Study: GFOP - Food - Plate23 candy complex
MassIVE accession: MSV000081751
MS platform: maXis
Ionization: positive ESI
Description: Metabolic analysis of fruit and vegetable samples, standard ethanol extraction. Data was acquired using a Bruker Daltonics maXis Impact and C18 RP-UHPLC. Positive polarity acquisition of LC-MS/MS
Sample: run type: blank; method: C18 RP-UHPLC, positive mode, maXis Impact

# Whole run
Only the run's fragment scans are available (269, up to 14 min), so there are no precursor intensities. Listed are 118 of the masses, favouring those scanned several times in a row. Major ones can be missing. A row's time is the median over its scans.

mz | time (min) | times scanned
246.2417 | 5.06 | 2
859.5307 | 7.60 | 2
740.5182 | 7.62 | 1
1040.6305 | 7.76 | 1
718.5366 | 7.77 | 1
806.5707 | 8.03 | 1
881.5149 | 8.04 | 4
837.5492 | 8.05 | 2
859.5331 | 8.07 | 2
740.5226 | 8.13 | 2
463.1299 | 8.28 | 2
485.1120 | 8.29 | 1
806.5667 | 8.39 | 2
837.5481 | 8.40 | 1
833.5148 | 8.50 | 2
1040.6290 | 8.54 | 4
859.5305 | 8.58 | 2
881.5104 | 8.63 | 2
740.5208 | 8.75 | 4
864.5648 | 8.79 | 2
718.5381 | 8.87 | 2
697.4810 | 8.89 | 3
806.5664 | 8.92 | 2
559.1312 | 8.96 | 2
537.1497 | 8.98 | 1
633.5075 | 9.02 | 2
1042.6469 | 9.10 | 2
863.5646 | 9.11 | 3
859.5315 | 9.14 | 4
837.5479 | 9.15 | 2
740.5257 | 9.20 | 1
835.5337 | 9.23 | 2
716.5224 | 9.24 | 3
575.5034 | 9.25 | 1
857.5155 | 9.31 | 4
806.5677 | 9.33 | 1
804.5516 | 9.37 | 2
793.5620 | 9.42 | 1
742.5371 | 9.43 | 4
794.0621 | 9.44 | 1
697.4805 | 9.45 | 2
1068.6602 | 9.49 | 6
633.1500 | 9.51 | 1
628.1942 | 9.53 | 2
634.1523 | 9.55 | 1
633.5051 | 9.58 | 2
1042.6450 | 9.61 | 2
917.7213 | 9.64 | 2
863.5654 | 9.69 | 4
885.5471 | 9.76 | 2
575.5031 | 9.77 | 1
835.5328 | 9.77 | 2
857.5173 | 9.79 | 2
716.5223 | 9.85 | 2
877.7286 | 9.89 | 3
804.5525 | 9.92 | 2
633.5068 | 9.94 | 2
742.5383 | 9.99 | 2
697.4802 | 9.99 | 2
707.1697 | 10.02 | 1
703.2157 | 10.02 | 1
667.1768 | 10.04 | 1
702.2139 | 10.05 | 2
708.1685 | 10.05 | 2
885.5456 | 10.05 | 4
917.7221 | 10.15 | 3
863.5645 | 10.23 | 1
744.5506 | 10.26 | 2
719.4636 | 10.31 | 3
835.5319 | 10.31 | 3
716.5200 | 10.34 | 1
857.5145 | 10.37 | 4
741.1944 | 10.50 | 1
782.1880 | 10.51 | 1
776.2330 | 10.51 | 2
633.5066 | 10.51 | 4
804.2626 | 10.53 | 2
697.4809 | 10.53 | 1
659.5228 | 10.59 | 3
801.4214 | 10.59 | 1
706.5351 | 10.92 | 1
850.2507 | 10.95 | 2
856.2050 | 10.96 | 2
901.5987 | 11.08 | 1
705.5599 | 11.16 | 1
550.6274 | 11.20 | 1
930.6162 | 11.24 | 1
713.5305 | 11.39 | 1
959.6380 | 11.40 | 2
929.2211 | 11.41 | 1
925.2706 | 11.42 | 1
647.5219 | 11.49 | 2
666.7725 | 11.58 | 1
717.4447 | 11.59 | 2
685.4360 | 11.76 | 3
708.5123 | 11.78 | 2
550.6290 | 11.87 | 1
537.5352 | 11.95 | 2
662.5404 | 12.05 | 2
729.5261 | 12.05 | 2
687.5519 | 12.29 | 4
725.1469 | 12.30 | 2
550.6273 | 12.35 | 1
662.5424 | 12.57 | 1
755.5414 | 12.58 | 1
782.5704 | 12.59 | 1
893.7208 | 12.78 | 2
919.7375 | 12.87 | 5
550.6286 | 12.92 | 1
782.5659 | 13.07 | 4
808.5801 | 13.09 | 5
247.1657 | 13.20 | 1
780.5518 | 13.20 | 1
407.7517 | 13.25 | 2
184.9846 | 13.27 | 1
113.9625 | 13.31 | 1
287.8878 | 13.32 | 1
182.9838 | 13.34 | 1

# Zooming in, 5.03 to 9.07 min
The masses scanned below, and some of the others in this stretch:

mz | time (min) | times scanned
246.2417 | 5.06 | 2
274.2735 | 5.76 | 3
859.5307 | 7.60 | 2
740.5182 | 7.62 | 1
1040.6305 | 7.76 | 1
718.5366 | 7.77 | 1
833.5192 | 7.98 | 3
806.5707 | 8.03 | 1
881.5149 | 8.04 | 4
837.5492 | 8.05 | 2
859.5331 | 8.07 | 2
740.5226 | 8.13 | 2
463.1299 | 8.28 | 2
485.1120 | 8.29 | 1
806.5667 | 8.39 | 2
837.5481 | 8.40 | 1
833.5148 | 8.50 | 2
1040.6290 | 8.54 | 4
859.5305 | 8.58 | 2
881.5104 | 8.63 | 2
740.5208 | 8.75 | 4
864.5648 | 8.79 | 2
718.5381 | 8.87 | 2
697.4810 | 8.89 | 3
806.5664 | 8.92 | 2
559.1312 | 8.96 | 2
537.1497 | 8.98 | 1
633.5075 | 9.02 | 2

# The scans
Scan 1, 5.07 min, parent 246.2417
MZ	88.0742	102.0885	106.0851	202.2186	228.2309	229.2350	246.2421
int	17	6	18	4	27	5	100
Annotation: The ion is C14H32NO2+. A better scan would help confirm this.
Structure candidates, most likely first:
- 0.39 2-[decyl(2-hydroxyethyl)amino]ethanol, CCCCCCCCCCN(CCO)CCO as [M+H]+
- 0.11 Myristic acid, CCCCCCCCCCCCCC(=O)O as [M+NH4]+
- 0.50 other
Assigned peaks:
- 106.0851 = C4H12NO2+
- 228.2309 = C14H30NO+ loss of H2O
- 246.2421 = C14H32NO2+ (precursor)

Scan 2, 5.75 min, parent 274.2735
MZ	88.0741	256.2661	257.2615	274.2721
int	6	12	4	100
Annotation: The ion is C16H36NO2+.

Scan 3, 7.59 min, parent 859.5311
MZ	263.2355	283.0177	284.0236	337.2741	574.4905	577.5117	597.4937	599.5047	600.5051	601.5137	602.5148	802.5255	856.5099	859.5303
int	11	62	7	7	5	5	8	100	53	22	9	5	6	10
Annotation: Tentatively the lipid PI 36:4 (C45H79O13P, [M+H]+).
Assigned peaks:
- 263.2355 = C18H31O+
- 337.2741 = C21H37O3+
- 599.5047 = C39H67O4+
- 601.5137 = C39H69O4+
- 859.5303 = C45H80O13P+ (precursor)

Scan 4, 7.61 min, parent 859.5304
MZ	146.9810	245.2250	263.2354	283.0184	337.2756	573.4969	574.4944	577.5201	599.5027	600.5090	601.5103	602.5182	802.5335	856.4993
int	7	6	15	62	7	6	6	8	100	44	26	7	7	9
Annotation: Tentatively the lipid PI 36:4 (C45H79O13P, [M+H]+).
Assigned peaks:
- 245.2250 = C18H29+
- 263.2354 = C18H31O+
- 573.4969 = C34H70O4P+
- 577.5201 = C37H69O4+
- 599.5027 = C39H67O4+

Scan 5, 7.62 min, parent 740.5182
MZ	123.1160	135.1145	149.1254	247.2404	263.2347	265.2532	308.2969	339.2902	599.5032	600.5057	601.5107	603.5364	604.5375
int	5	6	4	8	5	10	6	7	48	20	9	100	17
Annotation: Tentatively the lipid PE 34:1 (C39H76NO8P, [M+Na]+). This ion alone may not settle the call.
Assigned peaks:
- 123.1160 = C9H15+
- 247.2404 = C18H31+
- 265.2532 = C18H33O+

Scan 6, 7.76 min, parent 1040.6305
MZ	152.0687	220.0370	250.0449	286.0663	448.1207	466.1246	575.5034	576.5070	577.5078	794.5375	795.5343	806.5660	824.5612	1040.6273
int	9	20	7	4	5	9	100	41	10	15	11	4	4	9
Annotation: Likely formula C51H94NO18P ([M+H]+, ion C51H95NO18P+).
Assigned peaks:
- 220.0370 = C7H11NO5P+
- 286.0663 = C8H17NO8P+
- 575.5034 = C37H67O4+
- 1040.6273 = C51H95NO18P+ (precursor)

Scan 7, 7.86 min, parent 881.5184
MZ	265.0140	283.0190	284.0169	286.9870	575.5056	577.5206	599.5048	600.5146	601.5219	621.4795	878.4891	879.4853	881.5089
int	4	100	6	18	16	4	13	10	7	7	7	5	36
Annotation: Likely formula C45H79O13P ([M+Na]+, ion C45H79NaO13P+). Likely class: Glycerophospholipids.
Assigned peaks:
- 577.5206 = C37H69O4+
- 599.5048 = C39H67O4+
- 881.5089 = C45H79NaO13P+ (precursor)

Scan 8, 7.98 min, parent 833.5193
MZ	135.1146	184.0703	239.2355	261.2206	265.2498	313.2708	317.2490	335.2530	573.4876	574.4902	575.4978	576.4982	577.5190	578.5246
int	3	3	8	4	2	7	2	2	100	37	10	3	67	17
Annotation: Likely formula C43H77O13P ([M+H]+, ion C43H78O13P+).
Assigned peaks:
- 239.2355 = C16H31O+
- 313.2708 = C19H37O3+
- 573.4876 = C37H65O4+
- 575.4978 = C37H67O4+
- 577.5190 = C37H69O4+

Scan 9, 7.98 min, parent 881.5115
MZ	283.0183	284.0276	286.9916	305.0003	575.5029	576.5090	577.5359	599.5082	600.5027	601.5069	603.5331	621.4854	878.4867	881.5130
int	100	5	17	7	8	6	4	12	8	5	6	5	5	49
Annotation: Likely formula C45H79O13P ([M+Na]+, ion C45H79NaO13P+). Likely class: Glycerophospholipids.
Assigned peaks:
- 283.0183 = C6H13NaO9P+
- 286.9916 = C8H9NaO8P+
- 575.5029 = C37H67O4+
- 599.5082 = C34H73NaO4P+
- 881.5130 = C45H79NaO13P+ (precursor)

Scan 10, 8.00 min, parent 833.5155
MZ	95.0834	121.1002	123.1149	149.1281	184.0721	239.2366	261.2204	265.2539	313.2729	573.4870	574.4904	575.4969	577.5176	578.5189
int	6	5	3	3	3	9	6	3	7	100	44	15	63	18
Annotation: Likely formula C43H77O13P ([M+H]+, ion C43H78O13P+). Likely class: Glycerophospholipids.
Assigned peaks:
- 121.1002 = C9H13+
- 239.2366 = C16H31O+
- 261.2204 = C18H29O+
- 313.2729 = C19H37O3+
- 573.4870 = C37H65O4+
- 577.5176 = C37H69O4+

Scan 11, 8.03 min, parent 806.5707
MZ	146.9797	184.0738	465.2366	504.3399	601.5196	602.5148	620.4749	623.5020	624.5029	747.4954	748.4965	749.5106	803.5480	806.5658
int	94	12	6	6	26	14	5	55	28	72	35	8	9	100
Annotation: Tentative composition C44H82NNaO8P+. Likely class: Glycerophospholipids.
Assigned peaks:
- 465.2366 = C23H39NaO6P+
- 747.4954 = C41H73NaO8P+ loss of C3H9N
- 806.5658 = C44H82NNaO8P+ (precursor)

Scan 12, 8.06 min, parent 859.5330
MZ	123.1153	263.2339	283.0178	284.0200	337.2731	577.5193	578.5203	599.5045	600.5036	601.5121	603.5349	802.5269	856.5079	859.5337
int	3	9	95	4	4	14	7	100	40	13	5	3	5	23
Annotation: This mass peaks at the same time as that of scan 7, and the two masses fit one molecule, C45H79O13P, as [M+Na]+ there and [M+H]+ here. Tentatively the lipid PI 36:4 (C45H79O13P, [M+H]+).
Assigned peaks:
- 337.2731 = C21H37O3+
- 577.5193 = C37H69O4+
- 599.5045 = C39H67O4+
- 603.5349 = C39H71O4+
- 859.5337 = C45H80O13P+ (precursor)

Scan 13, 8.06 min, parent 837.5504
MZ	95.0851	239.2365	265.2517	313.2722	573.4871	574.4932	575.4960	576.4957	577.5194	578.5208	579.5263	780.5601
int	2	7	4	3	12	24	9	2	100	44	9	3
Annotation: Likely formula C43H81O13P ([M+H]+, ion C43H82O13P+).
Assigned peaks:
- 239.2365 = C16H31O+
- 265.2517 = C18H33O+
- 573.4871 = C37H65O4+
- 574.4932 = C37H66O4+•
- 577.5194 = C37H69O4+

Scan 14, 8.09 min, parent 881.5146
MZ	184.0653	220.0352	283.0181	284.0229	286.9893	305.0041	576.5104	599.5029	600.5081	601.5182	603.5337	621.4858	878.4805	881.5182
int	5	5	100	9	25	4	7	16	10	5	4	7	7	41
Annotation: Comes out with scan 12, and together they fit one molecule, C45H79O13P, as [M+H]+ there and [M+Na]+ here. So this ion is probably C45H79NaO13P+.
Assigned peaks:
- 283.0181 = C6H13NaO9P+
- 599.5029 = C39H67O4+
- 601.5182 = C39H69O4+
- 881.5182 = C45H79NaO13P+ (precursor)

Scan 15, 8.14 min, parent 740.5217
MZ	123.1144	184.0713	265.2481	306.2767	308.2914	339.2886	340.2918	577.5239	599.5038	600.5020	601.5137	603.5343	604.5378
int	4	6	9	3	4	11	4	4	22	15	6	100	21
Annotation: Tentative composition C39H76NNaO8P+. Likely class: Glycerophospholipids. This ion alone may not settle the call.
Assigned peaks:
- 265.2481 = C16H34NaO+
- 308.2914 = C18H39NNaO+
- 339.2886 = C21H39O3+
- 601.5137 = C37H70NaO4+

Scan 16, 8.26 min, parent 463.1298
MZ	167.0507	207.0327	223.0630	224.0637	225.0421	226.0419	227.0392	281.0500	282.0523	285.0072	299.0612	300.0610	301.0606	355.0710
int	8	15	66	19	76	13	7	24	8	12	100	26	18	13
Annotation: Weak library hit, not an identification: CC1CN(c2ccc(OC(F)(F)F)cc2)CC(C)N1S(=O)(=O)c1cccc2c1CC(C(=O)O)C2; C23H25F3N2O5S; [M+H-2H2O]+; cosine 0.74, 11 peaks.

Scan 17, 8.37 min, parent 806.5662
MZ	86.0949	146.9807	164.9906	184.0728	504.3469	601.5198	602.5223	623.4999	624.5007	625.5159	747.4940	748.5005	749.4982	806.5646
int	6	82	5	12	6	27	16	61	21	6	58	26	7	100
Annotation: Tentative composition C44H82NNaO8P+. Likely class: Glycerophospholipids.
Assigned peaks:
- 146.9807 = C2H5NaO4P+
- 747.4940 = C41H73NaO8P+ loss of C3H9N
- 748.5005 = C41H74NaO8P+•
- 806.5646 = C44H82NNaO8P+ (precursor)

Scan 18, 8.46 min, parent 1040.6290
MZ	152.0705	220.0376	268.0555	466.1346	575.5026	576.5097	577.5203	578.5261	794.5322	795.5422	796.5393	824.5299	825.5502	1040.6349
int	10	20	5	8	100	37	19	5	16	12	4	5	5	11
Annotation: Likely formula C51H94NO18P ([M+H]+, ion C51H95NO18P+).
Assigned peaks:
- 152.0705 = C8H10NO2+
- 268.0555 = C8H15NO7P+
- 575.5026 = C37H67O4+
- 576.5097 = C33H71NO4P+
- 794.5322 = C37H81NO14P+
- 1040.6349 = C51H95NO18P+ (precursor)

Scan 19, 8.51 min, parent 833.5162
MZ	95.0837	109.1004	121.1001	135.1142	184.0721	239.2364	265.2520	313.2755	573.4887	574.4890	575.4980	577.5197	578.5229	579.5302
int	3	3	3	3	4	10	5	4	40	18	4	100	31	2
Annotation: Likely formula C43H77O13P ([M+H]+, ion C43H78O13P+). Likely class: Glycerophospholipids.
Assigned peaks:
- 239.2364 = C16H31O+
- 265.2520 = C18H33O+
- 573.4887 = C37H65O4+
- 575.4980 = C37H67O4+
- 577.5197 = C37H69O4+

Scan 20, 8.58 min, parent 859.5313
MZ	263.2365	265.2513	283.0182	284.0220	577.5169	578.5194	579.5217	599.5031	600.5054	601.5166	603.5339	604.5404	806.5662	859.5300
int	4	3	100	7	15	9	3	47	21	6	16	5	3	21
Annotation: Likely formula C43H81O13P ([M+Na]+, ion C43H81NaO13P+). Likely class: Glycerophospholipids.
Assigned peaks:
- 283.0182 = C6H13NaO9P+
- 599.5031 = C39H67O4+
- 859.5300 = C43H81NaO13P+ (precursor)

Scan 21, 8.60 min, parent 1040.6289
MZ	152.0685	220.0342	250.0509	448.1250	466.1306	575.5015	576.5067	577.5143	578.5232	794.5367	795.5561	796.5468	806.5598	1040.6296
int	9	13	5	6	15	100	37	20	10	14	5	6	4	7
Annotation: Likely formula C51H94NO18P ([M+H]+, ion C51H95NO18P+).
Assigned peaks:
- 575.5015 = C37H67O4+
- 577.5143 = C37H69O4+
- 578.5232 = C33H73NO4P+
- 795.5561 = C45H79O11+
- 796.5468 = C44H79NO9P+
- 806.5598 = C42H80NO13+
- 1040.6296 = C51H95NO18P+ (precursor)

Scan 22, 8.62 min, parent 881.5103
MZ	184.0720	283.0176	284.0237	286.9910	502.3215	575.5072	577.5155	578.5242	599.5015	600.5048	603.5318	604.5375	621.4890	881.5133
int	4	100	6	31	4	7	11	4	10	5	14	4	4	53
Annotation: Appears at about the same time as scan 20, and together they fit one molecule, C43H81O13P, as [M+Na]+ there and [M+2Na-H]+ here. Going by this scan only: Likely formula C45H79O13P ([M+Na]+, ion C45H79NaO13P+). Likely class: Glycerophospholipids.
Assigned peaks:
- 283.0176 = C6H13NaO9P+
- 286.9910 = C8H9NaO8P+
- 881.5133 = C45H79NaO13P+ (precursor)

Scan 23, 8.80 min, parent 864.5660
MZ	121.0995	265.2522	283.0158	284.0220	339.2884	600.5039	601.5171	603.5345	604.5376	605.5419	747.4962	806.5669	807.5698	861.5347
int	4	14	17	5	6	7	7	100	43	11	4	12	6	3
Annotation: Tentatively the lipid PI 36:2 (C45H83O13P, [M+H]+). What was isolated is the M+1 isotope of that ion.

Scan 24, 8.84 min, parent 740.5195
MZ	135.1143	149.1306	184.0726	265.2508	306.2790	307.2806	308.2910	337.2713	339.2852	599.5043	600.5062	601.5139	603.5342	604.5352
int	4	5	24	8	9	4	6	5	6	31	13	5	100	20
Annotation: The ion is C39H76NNaO8P+. Likely class: Glycerophospholipids. This ion alone may not settle the call.
Assigned peaks:
- 306.2790 = C20H36NO+
- 308.2910 = C18H39NNaO+
- 339.2852 = C19H40NaO3+
- 601.5139 = C37H70NaO4+

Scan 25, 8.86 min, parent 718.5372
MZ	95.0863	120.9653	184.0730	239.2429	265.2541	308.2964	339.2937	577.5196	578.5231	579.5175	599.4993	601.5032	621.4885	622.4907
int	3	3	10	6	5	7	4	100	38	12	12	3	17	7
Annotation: The ion is C39H77NO8P+.
Assigned peaks:
- 184.0730 = C5H15NO4P+
- 577.5196 = C37H69O4+
- 621.4885 = C37H68NO4P+•

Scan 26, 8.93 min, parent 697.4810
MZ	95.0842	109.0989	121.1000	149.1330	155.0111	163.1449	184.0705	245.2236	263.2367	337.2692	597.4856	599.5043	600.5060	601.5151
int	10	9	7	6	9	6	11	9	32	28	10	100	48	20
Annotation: Tentatively the lipid PA 36:4 (C39H69O8P, [M+H]+).
Assigned peaks:
- 121.1000 = C9H13+
- 263.2367 = C18H31O+
- 597.4856 = C39H65O4+
- 599.5043 = C39H67O4+ loss of H3PO4
- 601.5151 = C39H69O4+ loss of HO4P

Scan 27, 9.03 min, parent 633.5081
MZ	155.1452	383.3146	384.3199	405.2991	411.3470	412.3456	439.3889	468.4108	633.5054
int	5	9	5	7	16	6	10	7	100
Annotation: Tentative composition C37H70NaO6+.
Assigned peaks:
- 383.3146 = C23H43O4+
- 411.3470 = C25H47O4+
- 439.3889 = C29H52NaO+
- 633.5054 = C37H70NaO6+ (precursor)

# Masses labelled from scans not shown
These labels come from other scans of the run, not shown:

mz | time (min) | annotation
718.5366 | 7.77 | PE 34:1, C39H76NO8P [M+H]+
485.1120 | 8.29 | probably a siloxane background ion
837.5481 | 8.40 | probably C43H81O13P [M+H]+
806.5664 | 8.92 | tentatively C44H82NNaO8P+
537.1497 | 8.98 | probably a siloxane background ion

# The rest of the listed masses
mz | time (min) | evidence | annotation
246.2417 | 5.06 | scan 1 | probably C14H32NO2+
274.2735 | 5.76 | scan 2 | probably C16H36NO2+
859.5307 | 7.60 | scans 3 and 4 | tentatively PI 36:4, C45H79O13P [M+H]+
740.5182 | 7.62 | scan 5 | tentatively PE 34:1, C39H76NO8P [M+Na]+
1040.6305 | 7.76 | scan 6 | probably C51H94NO18P [M+H]+
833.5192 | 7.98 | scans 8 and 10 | probably C43H77O13P [M+H]+
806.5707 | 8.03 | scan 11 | tentatively C44H82NNaO8P+
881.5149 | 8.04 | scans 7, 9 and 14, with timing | probably [M+Na]+ of the molecule that gives 859.5331 (tentatively PI 36:4)
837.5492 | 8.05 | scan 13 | probably C43H81O13P [M+H]+
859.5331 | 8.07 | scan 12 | tentatively PI 36:4, C45H79O13P [M+H]+
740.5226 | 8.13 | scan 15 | tentatively C39H76NNaO8P+
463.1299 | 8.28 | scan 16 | not assigned
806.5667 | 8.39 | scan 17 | tentatively C44H82NNaO8P+
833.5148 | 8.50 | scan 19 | probably C43H77O13P [M+H]+
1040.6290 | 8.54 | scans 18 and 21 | probably C51H94NO18P [M+H]+
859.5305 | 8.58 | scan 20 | probably C43H81O13P [M+Na]+
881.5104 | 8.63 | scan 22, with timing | probably C45H79O13P [M+Na]+, though it may just be [M+2Na-H]+ of the molecule that gives 859.5305 (C43H81O13P)
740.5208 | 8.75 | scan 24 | probably C39H76NNaO8P+
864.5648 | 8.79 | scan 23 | perhaps an isotope peak of C45H84O13P+
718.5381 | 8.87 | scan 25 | C39H77NO8P+
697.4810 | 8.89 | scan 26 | tentatively PA 36:4, C39H69O8P [M+H]+
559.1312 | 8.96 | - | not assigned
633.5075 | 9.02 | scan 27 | tentatively C37H70NaO6+

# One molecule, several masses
- At 8.07 min, 2 masses probably come from one molecule, tentatively PI 36:4 (C45H79O13P): 859.5331 [M+H]+ and 881.5149 [M+Na]+.